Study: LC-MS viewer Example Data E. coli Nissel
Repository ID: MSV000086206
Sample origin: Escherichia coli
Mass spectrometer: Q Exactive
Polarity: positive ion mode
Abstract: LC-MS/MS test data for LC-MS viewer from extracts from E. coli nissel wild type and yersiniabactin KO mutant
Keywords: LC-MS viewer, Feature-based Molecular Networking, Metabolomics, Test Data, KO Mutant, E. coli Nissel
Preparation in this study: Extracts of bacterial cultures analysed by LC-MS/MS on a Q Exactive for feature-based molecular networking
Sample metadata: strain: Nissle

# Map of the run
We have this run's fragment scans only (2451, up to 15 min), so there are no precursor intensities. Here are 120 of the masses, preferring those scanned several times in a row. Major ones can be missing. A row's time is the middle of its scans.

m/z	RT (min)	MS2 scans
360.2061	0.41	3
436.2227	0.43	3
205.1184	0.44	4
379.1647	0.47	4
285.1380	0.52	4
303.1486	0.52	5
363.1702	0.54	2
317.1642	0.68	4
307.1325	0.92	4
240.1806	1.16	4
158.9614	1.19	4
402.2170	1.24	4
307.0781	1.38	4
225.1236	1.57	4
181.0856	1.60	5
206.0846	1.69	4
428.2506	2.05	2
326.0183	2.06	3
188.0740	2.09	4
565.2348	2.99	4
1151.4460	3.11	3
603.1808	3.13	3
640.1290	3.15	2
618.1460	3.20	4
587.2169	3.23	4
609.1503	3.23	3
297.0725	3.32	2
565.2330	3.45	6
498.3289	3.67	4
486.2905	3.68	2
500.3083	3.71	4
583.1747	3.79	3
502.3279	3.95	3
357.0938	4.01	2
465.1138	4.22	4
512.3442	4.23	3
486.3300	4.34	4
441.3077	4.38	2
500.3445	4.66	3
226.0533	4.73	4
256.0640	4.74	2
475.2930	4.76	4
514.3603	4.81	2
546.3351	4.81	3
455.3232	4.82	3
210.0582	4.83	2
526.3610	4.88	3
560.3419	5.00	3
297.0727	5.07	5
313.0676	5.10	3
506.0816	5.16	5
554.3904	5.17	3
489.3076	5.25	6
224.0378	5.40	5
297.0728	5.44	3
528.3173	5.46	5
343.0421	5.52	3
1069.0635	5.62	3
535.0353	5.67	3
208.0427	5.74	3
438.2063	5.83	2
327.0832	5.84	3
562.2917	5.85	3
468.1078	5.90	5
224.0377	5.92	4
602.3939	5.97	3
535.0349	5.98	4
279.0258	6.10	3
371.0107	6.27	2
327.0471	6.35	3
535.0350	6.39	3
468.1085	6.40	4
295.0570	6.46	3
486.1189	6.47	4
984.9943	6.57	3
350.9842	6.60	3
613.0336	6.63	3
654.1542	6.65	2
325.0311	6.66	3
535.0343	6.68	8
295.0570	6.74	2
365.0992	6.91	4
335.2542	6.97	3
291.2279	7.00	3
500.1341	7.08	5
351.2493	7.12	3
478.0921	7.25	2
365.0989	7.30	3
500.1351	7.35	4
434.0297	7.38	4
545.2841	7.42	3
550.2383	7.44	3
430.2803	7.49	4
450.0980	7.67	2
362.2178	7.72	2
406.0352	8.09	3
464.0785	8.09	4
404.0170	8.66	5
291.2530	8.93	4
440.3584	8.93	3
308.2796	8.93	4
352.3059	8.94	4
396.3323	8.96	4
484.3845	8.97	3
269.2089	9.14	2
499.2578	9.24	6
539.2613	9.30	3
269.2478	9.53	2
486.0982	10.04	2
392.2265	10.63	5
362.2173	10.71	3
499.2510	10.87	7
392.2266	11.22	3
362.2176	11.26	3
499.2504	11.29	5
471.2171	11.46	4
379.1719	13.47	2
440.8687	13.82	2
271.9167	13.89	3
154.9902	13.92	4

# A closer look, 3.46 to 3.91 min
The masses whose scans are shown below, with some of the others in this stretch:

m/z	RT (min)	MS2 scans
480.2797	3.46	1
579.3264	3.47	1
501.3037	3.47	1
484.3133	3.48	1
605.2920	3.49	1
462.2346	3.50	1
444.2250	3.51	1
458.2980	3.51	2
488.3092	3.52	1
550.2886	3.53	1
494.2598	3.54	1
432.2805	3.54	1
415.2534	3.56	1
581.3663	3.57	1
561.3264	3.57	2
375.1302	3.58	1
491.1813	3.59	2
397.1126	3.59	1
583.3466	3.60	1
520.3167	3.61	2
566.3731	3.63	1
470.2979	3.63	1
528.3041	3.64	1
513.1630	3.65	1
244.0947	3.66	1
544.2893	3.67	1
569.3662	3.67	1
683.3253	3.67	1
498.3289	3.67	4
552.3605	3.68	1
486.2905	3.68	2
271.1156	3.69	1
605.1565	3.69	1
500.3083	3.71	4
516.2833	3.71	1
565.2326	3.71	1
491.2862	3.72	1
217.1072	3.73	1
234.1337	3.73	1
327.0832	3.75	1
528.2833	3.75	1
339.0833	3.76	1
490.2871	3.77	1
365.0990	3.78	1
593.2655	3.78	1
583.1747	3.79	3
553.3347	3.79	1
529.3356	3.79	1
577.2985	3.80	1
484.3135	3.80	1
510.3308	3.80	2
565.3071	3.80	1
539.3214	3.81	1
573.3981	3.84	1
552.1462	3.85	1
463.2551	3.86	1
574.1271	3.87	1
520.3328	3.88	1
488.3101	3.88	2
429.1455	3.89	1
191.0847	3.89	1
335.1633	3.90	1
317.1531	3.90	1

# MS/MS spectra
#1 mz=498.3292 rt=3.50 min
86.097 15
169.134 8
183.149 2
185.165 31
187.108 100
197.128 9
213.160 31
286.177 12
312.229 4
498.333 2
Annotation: Fragments: 213.160 C11H21N2O2+, 187.108 C8H15N2O3+, 185.165 C10H21N2O+, 86.097 C5H12N+. Ion C24H44N5O6+, likely [M+H]+ of C24H43N5O6; structure open.

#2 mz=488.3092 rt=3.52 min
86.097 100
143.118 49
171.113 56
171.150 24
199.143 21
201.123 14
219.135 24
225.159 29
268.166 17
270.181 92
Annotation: Small ions: 171.150 C9H19N2O+, 143.118 C7H15N2O+, 86.097 C5H12N+. No formula scored well. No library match.

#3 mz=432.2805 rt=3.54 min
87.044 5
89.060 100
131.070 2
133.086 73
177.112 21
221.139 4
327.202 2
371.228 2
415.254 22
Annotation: Neutral losses: NH3 to 415.254. Peaks explained: 415.254 C18H39O10+, 221.139 C10H21O5+, 177.112 C8H17O4+, 133.086 C6H13O3+, 89.060 C4H9O2+, 87.044 C4H7O2+. Likely Nonaethylene glycol, OCCOCCOCCOCCOCCOCCOCCOCCOCCO (C18H38O10, [M+NH4]+). Likely class: Organooxygen compounds.
Chance of each structure for C18H38O10 [M+NH4]+:
Nonaethylene glycol, OCCOCCOCCOCCOCCOCCOCCOCCOCCO, p=0.88
something else, p=0.12

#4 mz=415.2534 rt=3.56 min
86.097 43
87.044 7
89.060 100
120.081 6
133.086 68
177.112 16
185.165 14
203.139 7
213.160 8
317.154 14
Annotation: Comes out with scan 3, and the two masses fit one molecule, C18H38O10, as [M+NH4]+ there and [M+H]+ here. From this scan alone: Small ions: 120.081 C8H10N+, 89.060 C4H9O2+, 87.044 C4H7O2+, 86.097 C5H12N+. No formula scored well. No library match.

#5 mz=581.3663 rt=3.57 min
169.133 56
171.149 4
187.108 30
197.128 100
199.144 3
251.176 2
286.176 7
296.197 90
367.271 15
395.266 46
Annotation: No formula scored well. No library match.

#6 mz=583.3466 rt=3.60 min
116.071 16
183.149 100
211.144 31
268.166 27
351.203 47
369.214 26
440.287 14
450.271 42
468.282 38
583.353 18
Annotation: Small ions: 116.071 C5H10NO2+. No formula scored well. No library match.

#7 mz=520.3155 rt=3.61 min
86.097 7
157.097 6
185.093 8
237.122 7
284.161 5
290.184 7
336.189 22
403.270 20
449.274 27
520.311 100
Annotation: Small ions: 157.097 C7H13N2O2+, 86.097 C5H12N+. No formula scored well. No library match.

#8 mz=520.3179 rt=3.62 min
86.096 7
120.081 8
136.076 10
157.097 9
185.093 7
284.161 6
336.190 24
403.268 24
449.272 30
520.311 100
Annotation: Small ions: 157.097 C7H13N2O2+, 120.081 C8H10N+, 86.096 C5H12N+. No formula scored well. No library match.

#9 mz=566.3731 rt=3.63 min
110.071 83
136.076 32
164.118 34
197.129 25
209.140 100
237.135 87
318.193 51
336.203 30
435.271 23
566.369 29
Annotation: No formula scored well. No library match.

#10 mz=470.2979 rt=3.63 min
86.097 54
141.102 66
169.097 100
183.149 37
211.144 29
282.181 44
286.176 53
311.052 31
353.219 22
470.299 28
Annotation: Assigned ions: 286.176 C13H24N3O4+, 169.097 C8H13N2O2+, 141.102 C7H13N2O+, 86.097 C5H12N+. Ion C22H40N5O6+, likely [M+H]+ of C22H39N5O6; structure open. Likely class: Polypeptides.

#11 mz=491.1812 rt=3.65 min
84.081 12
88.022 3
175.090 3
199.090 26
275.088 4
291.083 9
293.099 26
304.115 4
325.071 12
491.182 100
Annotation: Small ions: 84.081 C5H10N+. No formula scored well. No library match.

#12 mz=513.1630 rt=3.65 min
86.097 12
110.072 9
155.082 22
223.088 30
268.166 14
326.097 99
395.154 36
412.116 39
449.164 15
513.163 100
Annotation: Small ions: 86.097 C5H12N+. No formula scored well. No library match.

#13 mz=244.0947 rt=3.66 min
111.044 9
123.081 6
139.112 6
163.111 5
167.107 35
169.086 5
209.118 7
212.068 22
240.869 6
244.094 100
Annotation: Neutral losses: CH4O to 212.068. Fragments: 212.068 C11H11NNaO2+, 167.107 C10H15O2+, 123.081 C8H11O+, 111.044 C6H7O2+. Ion C12H15NNaO3+, likely [M+Na]+ of C12H15NO3; structure open.

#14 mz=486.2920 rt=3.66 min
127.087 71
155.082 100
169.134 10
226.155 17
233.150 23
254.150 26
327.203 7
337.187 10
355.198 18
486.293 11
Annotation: Assigned ions: 155.082 C7H11N2O2+, 127.087 C6H11N2O+. Ion C22H40N5O7+, likely [M+H]+ of C22H39N5O7; structure open.

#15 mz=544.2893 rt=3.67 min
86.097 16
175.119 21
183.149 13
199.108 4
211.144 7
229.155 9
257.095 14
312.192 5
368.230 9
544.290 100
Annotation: Small ions: 86.097 C5H12N+. No formula scored well. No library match.

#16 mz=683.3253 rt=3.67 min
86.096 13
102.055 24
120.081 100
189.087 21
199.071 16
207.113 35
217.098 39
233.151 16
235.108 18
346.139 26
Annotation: Small ions: 120.081 C8H10N+, 102.055 C4H8NO2+, 86.096 C5H12N+. No formula scored well. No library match.

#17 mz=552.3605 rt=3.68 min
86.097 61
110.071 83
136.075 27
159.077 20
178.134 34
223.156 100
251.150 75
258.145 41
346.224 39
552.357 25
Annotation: Small ions: 86.097 C5H12N+. No formula scored well. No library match.

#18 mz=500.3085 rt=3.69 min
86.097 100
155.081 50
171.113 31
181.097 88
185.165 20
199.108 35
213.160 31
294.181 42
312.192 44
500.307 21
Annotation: Ion C23H42N5O7+, likely [M+H]+ of C23H41N5O7; structure open. A better scan would help confirm this.

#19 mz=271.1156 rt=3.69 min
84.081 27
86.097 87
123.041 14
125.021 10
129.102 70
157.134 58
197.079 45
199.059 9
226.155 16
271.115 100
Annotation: Small ions: 86.097 C5H12N+, 84.081 C5H10N+. No formula scored well. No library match.

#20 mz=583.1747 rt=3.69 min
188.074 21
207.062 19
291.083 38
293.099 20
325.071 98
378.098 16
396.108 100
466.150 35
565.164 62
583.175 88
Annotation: Neutral losses: H2O to 565.164. Formula candidates: C29H31N2O9S+, score 0.30. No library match.

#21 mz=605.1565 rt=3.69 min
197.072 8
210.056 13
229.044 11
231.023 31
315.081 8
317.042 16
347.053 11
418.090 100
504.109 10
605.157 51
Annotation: Formula candidates: C29H30N2NaO9S+, score 0.09. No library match.

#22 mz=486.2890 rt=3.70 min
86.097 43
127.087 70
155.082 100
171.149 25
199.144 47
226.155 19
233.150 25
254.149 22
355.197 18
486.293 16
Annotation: Ion C22H40N5O7+, likely [M+H]+ of C22H39N5O7; structure open. A better scan would help confirm this.

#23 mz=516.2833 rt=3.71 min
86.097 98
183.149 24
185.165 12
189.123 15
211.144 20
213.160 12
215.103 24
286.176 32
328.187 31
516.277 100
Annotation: Small ions: 86.097 C5H12N+. No formula scored well. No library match.

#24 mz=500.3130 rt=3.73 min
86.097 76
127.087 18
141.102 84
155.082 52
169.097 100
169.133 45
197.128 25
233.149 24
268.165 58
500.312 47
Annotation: Small ions: 155.082 C7H11N2O2+, 86.097 C5H12N+. No formula scored well. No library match.

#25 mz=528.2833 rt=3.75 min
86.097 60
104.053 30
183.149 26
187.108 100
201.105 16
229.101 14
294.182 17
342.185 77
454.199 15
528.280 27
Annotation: Small ions: 86.097 C5H12N+. No formula scored well. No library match.

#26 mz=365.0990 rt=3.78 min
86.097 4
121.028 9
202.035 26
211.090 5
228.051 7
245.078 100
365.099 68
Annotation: Formula candidates: C17H21N2O3S2+, score 0.75. Top candidate: [M+H]+ of C17H20N2O3S2. If C17H21N2O3S2+: fragment formulas: 245.078 C10H17N2OS2+, 202.035 C8H12NOS2+. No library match.

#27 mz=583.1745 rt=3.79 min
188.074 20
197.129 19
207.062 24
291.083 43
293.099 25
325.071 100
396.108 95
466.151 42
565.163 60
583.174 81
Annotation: Neutral losses: H2O to 565.163. Formula candidates: C29H31N2O9S+, score 0.31. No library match.

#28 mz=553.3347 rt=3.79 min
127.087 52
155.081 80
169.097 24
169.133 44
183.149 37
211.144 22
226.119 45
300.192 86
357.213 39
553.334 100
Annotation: No formula scored well. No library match.

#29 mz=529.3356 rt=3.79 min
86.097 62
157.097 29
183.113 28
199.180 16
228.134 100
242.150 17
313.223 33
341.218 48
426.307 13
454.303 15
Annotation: Neutral losses: C2H5NO2 to 454.303. Small ions: 157.097 C7H13N2O2+, 86.097 C5H12N+. No formula scored well. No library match.

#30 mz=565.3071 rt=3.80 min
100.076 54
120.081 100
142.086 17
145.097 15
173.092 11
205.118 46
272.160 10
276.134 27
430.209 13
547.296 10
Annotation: Neutral losses: H2O to 547.296. Small ions: 173.092 C7H13N2O3+, 145.097 C6H13N2O2+, 120.081 C8H10N+. Formula candidates: C24H45N4O11+, score 0.10. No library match.

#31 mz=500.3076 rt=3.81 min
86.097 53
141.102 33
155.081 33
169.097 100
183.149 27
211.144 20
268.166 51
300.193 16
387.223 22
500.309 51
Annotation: Fragments: 169.097 C8H13N2O2+, 86.097 C5H12N+. Best ion formula, uncertain: C23H42N5O7+.
Chance of each structure for C23H41N5O7 [M+H]+:
CC(C)C(NC(=O)C(N)C(C)O)C(=O)N1CCCC1C(=O)N(C)CC(=O)N(C)C(C(=O)O)C(C)C, p=0.08
CCC(C)C(NC(=O)C(CO)NC(=O)C(C)NC(=O)C1CCCN1)C(=O)NC(CC(C)C)C(=O)O (in silico), p=0.03
CCC(C)C(N)C(=O)N1CCCC1C(=O)NC(C)C(=O)NC(CO)C(=O)NC(CC(C)C)C(=O)O (in silico), p=0.03
something else, p=0.86

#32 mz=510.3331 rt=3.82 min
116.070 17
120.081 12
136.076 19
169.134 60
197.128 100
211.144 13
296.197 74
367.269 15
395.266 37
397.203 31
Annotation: Small ions: 120.081 C8H10N+, 116.070 C5H10NO2+. No formula scored well. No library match.

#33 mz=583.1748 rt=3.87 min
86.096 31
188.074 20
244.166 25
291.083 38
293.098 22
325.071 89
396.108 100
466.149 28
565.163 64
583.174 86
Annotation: Neutral losses: H2O to 565.163. Small ions: 86.096 C5H12N+. Formula candidates: C29H31N2O9S+, score 0.30. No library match.

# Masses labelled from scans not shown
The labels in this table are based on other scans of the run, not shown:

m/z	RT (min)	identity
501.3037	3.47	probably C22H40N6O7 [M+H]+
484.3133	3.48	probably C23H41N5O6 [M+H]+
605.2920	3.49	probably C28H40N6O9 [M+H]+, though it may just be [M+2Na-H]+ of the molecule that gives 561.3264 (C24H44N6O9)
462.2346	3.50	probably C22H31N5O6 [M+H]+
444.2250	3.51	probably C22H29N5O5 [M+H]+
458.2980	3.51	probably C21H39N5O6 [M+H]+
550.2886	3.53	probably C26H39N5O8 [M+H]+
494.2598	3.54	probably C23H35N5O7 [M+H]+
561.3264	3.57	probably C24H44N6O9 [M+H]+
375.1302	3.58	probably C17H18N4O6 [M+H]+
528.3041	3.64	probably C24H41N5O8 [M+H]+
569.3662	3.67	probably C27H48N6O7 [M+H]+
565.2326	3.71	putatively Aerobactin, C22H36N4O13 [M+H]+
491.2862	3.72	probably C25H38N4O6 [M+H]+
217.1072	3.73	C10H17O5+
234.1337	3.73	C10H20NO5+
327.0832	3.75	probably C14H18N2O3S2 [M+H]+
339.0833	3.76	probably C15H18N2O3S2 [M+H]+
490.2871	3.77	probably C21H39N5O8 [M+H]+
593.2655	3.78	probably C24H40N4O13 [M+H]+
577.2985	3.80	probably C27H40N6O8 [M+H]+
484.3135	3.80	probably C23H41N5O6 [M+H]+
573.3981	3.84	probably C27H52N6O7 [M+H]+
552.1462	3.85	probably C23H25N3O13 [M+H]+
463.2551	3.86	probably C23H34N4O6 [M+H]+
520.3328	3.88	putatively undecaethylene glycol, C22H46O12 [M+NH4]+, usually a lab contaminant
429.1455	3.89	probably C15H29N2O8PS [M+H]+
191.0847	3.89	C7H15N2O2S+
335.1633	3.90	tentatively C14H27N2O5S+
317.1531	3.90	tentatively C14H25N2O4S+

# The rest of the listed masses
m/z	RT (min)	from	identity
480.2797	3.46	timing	probably [M+Na]+ of the molecule that gives 458.2980 (C21H39N5O6)
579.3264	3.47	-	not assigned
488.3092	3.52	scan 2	not assigned
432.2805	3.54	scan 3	likely Nonaethylene glycol, C18H38O10 [M+NH4]+, usually a lab contaminant
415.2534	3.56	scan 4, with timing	probably [M+H]+ of the molecule that gives 432.2805 (likely Nonaethylene glycol), usually a lab contaminant
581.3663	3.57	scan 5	not assigned
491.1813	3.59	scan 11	not assigned
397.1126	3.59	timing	probably [M+Na]+ of the molecule that gives 375.1302 (C17H18N4O6)
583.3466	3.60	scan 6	not assigned
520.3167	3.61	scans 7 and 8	not assigned
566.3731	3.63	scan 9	not assigned
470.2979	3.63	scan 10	probably C22H39N5O6 [M+H]+
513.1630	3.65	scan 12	not assigned
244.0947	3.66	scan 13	probably C12H15NO3 [M+Na]+
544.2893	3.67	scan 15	not assigned
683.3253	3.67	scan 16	not assigned
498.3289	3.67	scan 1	probably C24H43N5O6 [M+H]+
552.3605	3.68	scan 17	not assigned
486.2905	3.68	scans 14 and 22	probably C22H39N5O7 [M+H]+
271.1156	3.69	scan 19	not assigned
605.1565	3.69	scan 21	not assigned
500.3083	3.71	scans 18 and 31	probably C23H41N5O7 [M+H]+
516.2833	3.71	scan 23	not assigned
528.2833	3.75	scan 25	not assigned
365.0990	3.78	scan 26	not assigned
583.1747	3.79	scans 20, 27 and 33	not assigned
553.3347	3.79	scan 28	not assigned
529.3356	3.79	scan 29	not assigned
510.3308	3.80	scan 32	not assigned
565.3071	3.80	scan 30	not assigned
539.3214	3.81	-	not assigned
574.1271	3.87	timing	probably [M+Na]+ of the molecule that gives 552.1462 (C23H25N3O13)
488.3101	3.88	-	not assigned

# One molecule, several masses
- At 3.51 min, 2 masses probably come from one molecule, C21H39N5O6: 458.2980 [M+H]+ and 480.2797 [M+Na]+.
- At 3.54 min, 2 masses probably come from one molecule, likely Nonaethylene glycol (C18H38O10), usually a lab contaminant: 432.2805 [M+NH4]+ and 415.2534 [M+H]+.
- At 3.58 min, 2 masses probably come from one molecule, C17H18N4O6: 375.1302 [M+H]+ and 397.1126 [M+Na]+.
- At 3.85 min, 2 masses probably come from one molecule, C23H25N3O13: 552.1462 [M+H]+ and 574.1271 [M+Na]+.